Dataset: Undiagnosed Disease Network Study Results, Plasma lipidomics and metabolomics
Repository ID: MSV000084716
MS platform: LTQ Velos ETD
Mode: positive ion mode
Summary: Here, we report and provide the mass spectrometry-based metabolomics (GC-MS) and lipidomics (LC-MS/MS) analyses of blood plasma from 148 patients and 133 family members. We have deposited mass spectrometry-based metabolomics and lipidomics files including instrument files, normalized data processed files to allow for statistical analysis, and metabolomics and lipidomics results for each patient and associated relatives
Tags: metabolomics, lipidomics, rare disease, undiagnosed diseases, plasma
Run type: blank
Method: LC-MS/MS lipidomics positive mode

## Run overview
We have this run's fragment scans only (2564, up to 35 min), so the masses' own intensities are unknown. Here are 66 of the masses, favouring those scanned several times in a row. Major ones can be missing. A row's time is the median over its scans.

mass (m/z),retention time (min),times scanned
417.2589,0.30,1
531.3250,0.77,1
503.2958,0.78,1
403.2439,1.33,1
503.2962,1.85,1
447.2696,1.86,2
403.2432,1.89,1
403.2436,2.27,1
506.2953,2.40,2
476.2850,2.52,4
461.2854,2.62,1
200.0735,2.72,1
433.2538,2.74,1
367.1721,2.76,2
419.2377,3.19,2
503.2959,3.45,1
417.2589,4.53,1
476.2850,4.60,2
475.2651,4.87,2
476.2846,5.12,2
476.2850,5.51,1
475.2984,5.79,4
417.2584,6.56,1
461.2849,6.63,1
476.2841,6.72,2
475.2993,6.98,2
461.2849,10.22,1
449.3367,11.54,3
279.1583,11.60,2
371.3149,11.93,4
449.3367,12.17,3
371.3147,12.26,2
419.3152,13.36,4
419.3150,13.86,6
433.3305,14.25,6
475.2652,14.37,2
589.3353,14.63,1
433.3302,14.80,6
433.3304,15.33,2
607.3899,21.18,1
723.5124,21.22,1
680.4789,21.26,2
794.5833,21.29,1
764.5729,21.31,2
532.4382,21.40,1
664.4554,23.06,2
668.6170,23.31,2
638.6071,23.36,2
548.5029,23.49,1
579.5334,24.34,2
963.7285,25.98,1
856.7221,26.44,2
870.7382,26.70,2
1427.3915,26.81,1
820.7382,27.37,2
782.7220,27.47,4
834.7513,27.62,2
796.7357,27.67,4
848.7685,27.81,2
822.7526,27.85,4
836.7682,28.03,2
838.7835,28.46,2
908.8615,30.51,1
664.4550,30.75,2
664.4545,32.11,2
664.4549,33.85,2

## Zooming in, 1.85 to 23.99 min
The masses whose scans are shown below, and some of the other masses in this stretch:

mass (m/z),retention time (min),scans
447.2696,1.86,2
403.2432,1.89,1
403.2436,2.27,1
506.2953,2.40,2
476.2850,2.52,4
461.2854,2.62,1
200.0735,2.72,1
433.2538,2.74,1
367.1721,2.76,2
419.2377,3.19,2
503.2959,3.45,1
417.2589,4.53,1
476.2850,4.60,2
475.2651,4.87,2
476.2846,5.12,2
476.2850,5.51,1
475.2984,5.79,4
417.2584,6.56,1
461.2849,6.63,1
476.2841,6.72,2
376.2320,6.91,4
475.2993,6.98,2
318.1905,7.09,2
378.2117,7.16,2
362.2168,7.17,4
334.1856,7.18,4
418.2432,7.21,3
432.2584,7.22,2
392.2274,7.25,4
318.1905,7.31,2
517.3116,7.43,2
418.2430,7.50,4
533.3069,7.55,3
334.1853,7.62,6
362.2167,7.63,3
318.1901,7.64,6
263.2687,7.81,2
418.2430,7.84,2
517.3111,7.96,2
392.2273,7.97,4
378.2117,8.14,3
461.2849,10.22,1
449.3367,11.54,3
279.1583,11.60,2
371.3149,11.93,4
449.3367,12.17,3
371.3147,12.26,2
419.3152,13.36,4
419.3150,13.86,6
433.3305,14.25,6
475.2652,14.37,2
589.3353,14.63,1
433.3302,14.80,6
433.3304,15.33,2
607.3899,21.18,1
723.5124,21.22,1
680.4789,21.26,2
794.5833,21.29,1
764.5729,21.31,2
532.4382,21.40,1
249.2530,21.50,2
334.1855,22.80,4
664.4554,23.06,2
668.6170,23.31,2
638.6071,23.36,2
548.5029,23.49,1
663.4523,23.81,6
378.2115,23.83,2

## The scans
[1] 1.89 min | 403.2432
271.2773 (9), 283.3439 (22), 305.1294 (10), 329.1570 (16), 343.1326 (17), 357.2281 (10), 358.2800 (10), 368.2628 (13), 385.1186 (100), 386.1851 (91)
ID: Composition C19H35N2O7+; not identified further. Another ion of the same compound would help confirm this. Much of the strong signal is not assigned to this ion.

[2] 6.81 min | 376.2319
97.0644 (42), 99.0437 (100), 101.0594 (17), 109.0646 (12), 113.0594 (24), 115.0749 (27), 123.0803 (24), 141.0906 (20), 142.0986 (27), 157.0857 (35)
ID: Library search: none. Formula candidates: C18H34NO7+, score 0.82. Assuming C18H34NO7+: assigned product ions: 157.0857 C8H13O3+, 141.0906 C8H13O2+, 123.0803 C8H11O+, 115.0749 C6H11O2+, 113.0594 C6H9O2+, 109.0646 C7H9O+, 101.0594 C5H9O2+, 99.0437 C5H7O2+, 97.0644 C6H9O+.

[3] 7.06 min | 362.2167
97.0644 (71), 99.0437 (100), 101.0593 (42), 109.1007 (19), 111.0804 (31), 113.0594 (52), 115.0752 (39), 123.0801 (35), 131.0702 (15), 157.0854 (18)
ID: Likely formula C17H28O7 ([M+NH4]+, ion C17H32NO7+). Confidence 0.79.
Peak assignments:
  157.0854 = C8H13O3+
  131.0702 = C6H11O3+
  123.0801 = C8H11O+
  115.0752 = C6H11O2+
  113.0594 = C6H9O2+
  111.0804 = C7H11O+
  109.1007 = C8H13+
  101.0593 = C5H9O2+
  99.0437 = C5H7O2+
  97.0644 = C6H9O+

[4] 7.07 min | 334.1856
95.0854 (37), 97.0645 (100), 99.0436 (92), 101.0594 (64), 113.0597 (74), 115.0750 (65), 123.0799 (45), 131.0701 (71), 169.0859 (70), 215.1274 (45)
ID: Likely formula C15H24O7 ([M+NH4]+, ion C15H28NO7+). This scan alone may not settle the call. Confidence 0.75.
Peak assignments:
  215.1274 = C11H19O4+
  169.0859 = C9H13O3+
  131.0701 = C6H11O3+
  123.0799 = C8H11O+
  115.0750 = C6H11O2+
  113.0597 = C6H9O2+
  101.0594 = C5H9O2+
  99.0436 = C5H7O2+
  97.0645 = C6H9O+
  95.0854 = C7H11+

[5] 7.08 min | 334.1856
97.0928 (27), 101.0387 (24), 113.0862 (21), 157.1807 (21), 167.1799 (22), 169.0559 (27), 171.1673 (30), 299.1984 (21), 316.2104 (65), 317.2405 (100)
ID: Composition C15H28NO7+; not identified further. This scan alone may not settle the call. Much of the strong signal is not assigned to this ion.

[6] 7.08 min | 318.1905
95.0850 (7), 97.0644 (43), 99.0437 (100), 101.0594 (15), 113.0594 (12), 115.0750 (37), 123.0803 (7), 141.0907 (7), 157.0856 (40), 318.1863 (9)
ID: Likely formula C15H24O6 ([M+NH4]+, ion C15H28NO6+). Confidence 0.87.
Peak assignments:
  157.0856 = C8H13O3+
  141.0907 = C8H13O2+
  123.0803 = C8H11O+
  115.0750 = C6H11O2+
  113.0594 = C6H9O2+
  101.0594 = C5H9O2+
  99.0437 = C5H7O2+
  97.0644 = C6H9O+
  95.0850 = C7H11+
Chance of each structure for C15H24O6 [M+NH4]+:
  CC=COC1C(C2COC(C)(C)O2)OC2OC(C)(C)OC21 (0.11)
  not listed (0.89)

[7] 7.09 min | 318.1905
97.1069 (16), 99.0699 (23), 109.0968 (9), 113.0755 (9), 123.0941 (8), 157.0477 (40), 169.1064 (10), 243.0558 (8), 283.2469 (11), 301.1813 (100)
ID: Composition C15H28NO6+; not identified further. This scan alone may not settle the call. Much of the strong signal is not assigned to this ion.

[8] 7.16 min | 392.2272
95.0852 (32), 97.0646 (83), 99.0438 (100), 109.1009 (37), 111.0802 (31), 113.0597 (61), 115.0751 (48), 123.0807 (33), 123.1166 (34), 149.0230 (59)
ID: Ion formula probably C18H34NO8+. Confidence 0.58.
Peak assignments:
  149.0230 = C8H5O3+
  123.1166 = C9H15+
  123.0807 = C8H11O+
  115.0751 = C6H11O2+
  113.0597 = C6H9O2+
  111.0802 = C7H11O+
  109.1009 = C8H13+
  99.0438 = C5H7O2+
  97.0646 = C6H9O+
  95.0852 = C7H11+

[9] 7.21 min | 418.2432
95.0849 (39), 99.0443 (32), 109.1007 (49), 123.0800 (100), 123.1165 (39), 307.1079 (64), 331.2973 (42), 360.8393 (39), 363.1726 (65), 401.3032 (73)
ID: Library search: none. No formula scored well. Low-mass fragments fit 123.1165 C9H15+, 123.0800 C8H11O+, 109.1007 C8H13+, 99.0443 C5H7O2+, 95.0849 C7H11+.

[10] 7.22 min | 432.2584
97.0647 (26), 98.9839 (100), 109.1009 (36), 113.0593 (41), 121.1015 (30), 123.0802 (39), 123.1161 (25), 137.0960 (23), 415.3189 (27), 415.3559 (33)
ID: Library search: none. No formula scored well. Low-mass fragments fit 137.0960 C9H13O+, 123.1161 C9H15+, 123.0802 C8H11O+, 121.1015 C9H13+, 113.0593 C6H9O2+, 109.1009 C8H13+, 97.0647 C6H9O+.

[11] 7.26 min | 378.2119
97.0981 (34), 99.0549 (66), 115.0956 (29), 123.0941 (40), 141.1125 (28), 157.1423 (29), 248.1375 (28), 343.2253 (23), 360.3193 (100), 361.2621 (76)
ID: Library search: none. No formula scored well. Low-mass fragments fit 141.1125 C6H13N4+, 99.0549 C4H7N2O+.

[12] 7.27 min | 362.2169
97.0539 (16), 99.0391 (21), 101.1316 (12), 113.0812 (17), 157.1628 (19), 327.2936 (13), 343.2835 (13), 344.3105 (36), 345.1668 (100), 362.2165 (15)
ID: Composition C17H32NO7+; not identified further. This scan alone may not settle the call. Much of the strong signal is not assigned to this ion.

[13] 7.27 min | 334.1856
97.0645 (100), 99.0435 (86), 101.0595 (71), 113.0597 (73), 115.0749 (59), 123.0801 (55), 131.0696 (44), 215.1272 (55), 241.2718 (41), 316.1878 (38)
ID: Likely formula C15H24O7 ([M+NH4]+, ion C15H28NO7+). This scan alone may not settle the call. Confidence 0.75.
Peak assignments:
  215.1272 = C11H19O4+
  131.0696 = C6H11O3+
  123.0801 = C8H11O+
  115.0749 = C6H11O2+
  113.0597 = C6H9O2+
  101.0595 = C5H9O2+
  99.0435 = C5H7O2+
  97.0645 = C6H9O+

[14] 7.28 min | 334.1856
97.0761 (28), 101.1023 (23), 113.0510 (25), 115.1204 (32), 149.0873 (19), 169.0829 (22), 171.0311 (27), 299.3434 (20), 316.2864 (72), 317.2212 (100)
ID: Composition C15H28NO7+; not identified further. This scan alone may not settle the call. Much of the strong signal is not assigned to this ion.

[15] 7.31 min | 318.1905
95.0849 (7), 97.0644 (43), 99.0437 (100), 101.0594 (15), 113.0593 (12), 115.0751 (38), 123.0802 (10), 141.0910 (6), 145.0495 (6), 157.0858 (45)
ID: Likely formula C15H24O6 ([M+NH4]+, ion C15H28NO6+). Confidence 0.87.
Peak assignments:
  157.0858 = C8H13O3+
  145.0495 = C6H9O4+
  141.0910 = C8H13O2+
  123.0802 = C8H11O+
  115.0751 = C6H11O2+
  113.0593 = C6H9O2+
  101.0594 = C5H9O2+
  99.0437 = C5H7O2+
  97.0644 = C6H9O+
  95.0849 = C7H11+
Chance of each structure for C15H24O6 [M+NH4]+:
  CC=COC1C(C2COC(C)(C)O2)OC2OC(C)(C)OC21 (0.11)
  not listed (0.89)

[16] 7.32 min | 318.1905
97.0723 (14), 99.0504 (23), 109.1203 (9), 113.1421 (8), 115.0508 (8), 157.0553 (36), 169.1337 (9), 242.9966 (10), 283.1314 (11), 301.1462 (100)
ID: Composition C15H28NO6+; not identified further. This scan alone may not settle the call. Much of the strong signal is not assigned to this ion.

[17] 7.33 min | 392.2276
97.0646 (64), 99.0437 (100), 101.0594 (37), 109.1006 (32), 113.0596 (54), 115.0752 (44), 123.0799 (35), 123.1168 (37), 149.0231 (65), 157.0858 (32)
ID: Ion formula probably C18H34NO8+. This scan alone may not settle the call. Confidence 0.77.
Peak assignments:
  157.0858 = C8H13O3+
  149.0231 = C8H5O3+
  123.1168 = C9H15+
  123.0799 = C8H11O+
  115.0752 = C6H11O2+
  113.0596 = C6H9O2+
  109.1006 = C8H13+
  101.0594 = C5H9O2+
  99.0437 = C5H7O2+
  97.0646 = C6H9O+

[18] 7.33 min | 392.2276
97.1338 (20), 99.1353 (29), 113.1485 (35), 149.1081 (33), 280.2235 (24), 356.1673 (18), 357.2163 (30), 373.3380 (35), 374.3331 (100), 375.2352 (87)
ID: Ion formula probably C18H34NO8+. This scan alone may not settle the call. Much of the strong signal is not assigned to this ion.

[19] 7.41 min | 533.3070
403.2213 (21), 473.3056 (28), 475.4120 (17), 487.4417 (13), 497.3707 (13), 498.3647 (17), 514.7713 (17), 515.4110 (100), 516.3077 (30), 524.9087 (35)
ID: Ion formula probably C30H45O8+. This scan alone may not settle the call. Much of the strong signal is not assigned to this ion.

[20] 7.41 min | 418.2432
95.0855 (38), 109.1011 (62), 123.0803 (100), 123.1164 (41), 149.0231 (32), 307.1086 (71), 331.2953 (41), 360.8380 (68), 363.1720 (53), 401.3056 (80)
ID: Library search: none. No formula scored well. Low-mass fragments fit 123.1164 C9H15+, 123.0803 C8H11O+, 109.1011 C8H13+, 95.0855 C7H11+.

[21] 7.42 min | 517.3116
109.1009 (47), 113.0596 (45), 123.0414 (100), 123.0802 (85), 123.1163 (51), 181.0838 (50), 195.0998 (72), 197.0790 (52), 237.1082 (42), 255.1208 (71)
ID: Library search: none. No formula scored well. Low-mass fragments fit 123.1163 C9H15+, 123.0802 C8H11O+, 113.0596 C6H9O2+, 109.1009 C8H13+.

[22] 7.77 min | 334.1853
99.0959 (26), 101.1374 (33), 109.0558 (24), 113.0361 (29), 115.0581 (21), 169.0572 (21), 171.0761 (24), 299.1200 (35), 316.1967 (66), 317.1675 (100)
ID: Ion formula probably C15H28NO7+. This scan alone may not settle the call. Much of the strong signal is not assigned to this ion.

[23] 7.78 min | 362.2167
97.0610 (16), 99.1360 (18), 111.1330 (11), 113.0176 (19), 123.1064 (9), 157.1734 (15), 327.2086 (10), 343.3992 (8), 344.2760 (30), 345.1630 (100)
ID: Composition C17H32NO7+; not identified further. This scan alone may not settle the call. Much of the strong signal is not assigned to this ion.

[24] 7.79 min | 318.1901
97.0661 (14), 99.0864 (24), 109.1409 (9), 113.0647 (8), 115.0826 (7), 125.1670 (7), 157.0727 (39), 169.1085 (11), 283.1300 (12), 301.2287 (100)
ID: Composition C15H28NO6+; not identified further. This scan alone may not settle the call. Much of the strong signal is not assigned to this ion.

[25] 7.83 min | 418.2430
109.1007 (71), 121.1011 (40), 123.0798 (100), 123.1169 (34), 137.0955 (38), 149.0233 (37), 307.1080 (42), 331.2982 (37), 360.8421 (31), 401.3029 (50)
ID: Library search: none. No formula scored well. Low-mass fragments fit 123.1169 C9H15+, 121.1011 C9H13+, 109.1007 C8H13+.

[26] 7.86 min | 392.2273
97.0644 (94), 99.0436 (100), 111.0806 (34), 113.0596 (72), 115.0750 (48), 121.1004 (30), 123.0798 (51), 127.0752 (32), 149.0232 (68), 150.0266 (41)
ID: Ion formula probably C18H34NO8+. This scan alone may not settle the call. Confidence 0.73.
Peak assignments:
  149.0232 = C8H5O3+
  127.0752 = C7H11O2+
  123.0798 = C8H11O+
  121.1004 = C9H13+
  115.0750 = C6H11O2+
  113.0596 = C6H9O2+
  111.0806 = C7H11O+
  99.0436 = C5H7O2+
  97.0644 = C6H9O+

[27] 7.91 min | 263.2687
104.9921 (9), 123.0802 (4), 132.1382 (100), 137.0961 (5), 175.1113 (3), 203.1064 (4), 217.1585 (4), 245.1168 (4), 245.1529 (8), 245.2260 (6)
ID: Ion formula probably C14H35N2O2+. Confidence 0.74.
Peak assignments:
  132.1382 = C7H18NO+

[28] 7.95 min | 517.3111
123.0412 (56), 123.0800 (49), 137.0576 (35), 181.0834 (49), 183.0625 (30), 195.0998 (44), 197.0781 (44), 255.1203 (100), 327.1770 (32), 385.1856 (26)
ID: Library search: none. No formula scored well. Low-mass fragments fit 123.0800 C8H11O+.

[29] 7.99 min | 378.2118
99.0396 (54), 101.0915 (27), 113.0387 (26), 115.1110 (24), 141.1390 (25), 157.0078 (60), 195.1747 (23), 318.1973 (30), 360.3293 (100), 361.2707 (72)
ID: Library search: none. No formula scored well. Low-mass fragments fit 141.1390 C8H17N2+, 113.0387 C9H5+.

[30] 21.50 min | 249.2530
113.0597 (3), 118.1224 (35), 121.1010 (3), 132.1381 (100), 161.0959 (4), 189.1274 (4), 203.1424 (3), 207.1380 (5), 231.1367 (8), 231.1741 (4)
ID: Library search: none. No formula scored well. Low-mass fragments fit 132.1381 C7H18NO+, 118.1224 C6H16NO+.

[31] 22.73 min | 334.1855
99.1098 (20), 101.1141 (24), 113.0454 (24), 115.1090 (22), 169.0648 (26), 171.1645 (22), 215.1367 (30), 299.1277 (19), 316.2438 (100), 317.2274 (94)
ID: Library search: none. No formula scored well.

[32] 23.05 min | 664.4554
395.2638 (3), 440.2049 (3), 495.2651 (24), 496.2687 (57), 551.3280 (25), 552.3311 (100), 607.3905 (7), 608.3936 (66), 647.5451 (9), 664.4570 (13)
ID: Ion formula probably C42H64O4P+. What was isolated is the M+1 isotope of that ion.

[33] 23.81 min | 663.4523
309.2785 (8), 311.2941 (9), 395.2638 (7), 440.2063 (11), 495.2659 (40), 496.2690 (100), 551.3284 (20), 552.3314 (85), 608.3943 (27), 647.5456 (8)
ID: [M+H]+ of C42H63O4P, probably Tris(2,4-di-tert-butylphenyl)phosphate, CC(C)(C)c1ccc(OP(=O)(Oc2ccc(C(C)(C)C)cc2C(C)(C)C)Oc2ccc(C(C)(C)C)cc2C(C)(C)C)c(C(C)(C)C)c1.

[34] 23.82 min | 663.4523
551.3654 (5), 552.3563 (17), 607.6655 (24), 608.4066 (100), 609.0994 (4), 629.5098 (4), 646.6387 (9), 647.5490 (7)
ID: Composition C42H64O4P+; not identified further. This scan alone may not settle the call. Much of the strong signal is not assigned to this ion.

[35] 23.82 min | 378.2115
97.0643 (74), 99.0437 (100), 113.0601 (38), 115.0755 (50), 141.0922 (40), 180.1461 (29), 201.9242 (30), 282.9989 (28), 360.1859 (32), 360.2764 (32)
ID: Ion formula probably C17H32NO8+.

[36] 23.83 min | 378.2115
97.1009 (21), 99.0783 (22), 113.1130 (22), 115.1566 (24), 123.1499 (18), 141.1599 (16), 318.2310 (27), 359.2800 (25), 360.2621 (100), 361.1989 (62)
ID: Ion formula probably C17H32NO8+. This scan alone may not settle the call. Much of the strong signal is not assigned to this ion.

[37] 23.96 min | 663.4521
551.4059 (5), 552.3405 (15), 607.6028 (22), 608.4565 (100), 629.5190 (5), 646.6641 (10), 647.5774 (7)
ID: Ion formula probably C42H64O4P+. This scan alone may not settle the call. Much of the strong signal is not assigned to this ion.

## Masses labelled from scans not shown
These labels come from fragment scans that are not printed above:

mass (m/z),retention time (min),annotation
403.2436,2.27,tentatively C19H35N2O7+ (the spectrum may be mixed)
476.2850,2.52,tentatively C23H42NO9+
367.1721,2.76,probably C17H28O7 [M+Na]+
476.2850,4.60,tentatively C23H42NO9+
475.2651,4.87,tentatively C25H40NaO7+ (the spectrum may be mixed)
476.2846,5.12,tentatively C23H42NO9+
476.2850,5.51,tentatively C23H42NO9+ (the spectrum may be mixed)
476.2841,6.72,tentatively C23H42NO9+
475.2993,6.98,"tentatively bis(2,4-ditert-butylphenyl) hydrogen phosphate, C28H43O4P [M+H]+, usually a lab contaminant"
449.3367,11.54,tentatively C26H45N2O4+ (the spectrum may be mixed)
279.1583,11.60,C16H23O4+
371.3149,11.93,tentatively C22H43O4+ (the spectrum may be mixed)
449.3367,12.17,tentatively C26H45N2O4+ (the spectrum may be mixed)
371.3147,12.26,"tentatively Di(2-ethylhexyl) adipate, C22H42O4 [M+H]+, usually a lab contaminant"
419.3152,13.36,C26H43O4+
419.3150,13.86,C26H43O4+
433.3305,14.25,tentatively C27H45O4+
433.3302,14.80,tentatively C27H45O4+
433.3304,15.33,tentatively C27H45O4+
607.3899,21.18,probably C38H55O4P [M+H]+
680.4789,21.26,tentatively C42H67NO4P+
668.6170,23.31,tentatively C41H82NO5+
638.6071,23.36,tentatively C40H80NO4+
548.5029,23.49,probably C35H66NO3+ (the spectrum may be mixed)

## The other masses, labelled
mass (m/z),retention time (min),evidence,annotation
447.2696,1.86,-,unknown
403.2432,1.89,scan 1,probably C19H35N2O7+ (the spectrum may be mixed)
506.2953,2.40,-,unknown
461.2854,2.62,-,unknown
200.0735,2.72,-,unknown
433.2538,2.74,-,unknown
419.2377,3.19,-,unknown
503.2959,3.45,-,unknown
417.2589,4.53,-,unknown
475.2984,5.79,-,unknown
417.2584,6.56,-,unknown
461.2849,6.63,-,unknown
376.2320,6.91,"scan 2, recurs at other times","unknown (perhaps background, or a peak's tail)"
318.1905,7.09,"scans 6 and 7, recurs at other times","probably C15H24O6 [M+NH4]+ (perhaps background, or a peak's tail)"
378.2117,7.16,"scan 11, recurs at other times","unknown (perhaps background, or a peak's tail)"
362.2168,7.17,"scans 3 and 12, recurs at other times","probably C17H28O7 [M+NH4]+ (perhaps background, or a peak's tail)"
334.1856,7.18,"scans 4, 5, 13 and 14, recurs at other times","probably C15H24O7 [M+NH4]+ (perhaps background, or a peak's tail)"
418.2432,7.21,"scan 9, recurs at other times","unknown (perhaps background, or a peak's tail)"
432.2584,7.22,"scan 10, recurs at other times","unknown (perhaps background, or a peak's tail)"
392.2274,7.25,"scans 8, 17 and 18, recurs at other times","tentatively C18H34NO8+ (perhaps background, or a peak's tail)"
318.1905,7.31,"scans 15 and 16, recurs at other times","probably C15H24O6 [M+NH4]+ (perhaps background, or a peak's tail)"
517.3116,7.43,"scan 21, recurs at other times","unknown (perhaps background, or a peak's tail)"
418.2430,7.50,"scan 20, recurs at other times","unknown (perhaps background, or a peak's tail)"
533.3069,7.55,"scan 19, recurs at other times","tentatively C30H45O8+ (the spectrum may be mixed) (perhaps background, or a peak's tail)"
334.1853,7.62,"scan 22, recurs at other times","tentatively C15H28NO7+ (the spectrum may be mixed) (perhaps background, or a peak's tail)"
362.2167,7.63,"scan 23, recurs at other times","probably C17H32NO7+ (the spectrum may be mixed) (perhaps background, or a peak's tail)"
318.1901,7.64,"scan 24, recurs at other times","probably C15H28NO6+ (the spectrum may be mixed) (perhaps background, or a peak's tail)"
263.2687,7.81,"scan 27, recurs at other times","tentatively C14H35N2O2+ (perhaps background, or a peak's tail)"
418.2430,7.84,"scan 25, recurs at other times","unknown (perhaps background, or a peak's tail)"
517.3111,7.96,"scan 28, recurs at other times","unknown (perhaps background, or a peak's tail)"
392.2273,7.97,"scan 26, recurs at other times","tentatively C18H34NO8+ (perhaps background, or a peak's tail)"
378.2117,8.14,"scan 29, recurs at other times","unknown (perhaps background, or a peak's tail)"
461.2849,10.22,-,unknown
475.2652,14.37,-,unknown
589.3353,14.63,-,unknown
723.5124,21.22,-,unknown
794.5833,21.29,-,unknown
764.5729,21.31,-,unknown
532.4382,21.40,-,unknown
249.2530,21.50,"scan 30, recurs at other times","unknown (perhaps background, or a peak's tail)"
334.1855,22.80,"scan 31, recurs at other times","unknown (perhaps background, or a peak's tail)"
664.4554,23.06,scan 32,perhaps an isotope peak of C42H64O4P+
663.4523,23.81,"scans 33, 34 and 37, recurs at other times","likely Tris(2,4-di-tert-butylphenyl)phosphate, C42H63O4P [M+H]+, usually a lab contaminant (perhaps background, or a peak's tail)"
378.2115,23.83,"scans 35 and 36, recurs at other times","tentatively C17H32NO8+ (perhaps background, or a peak's tail)"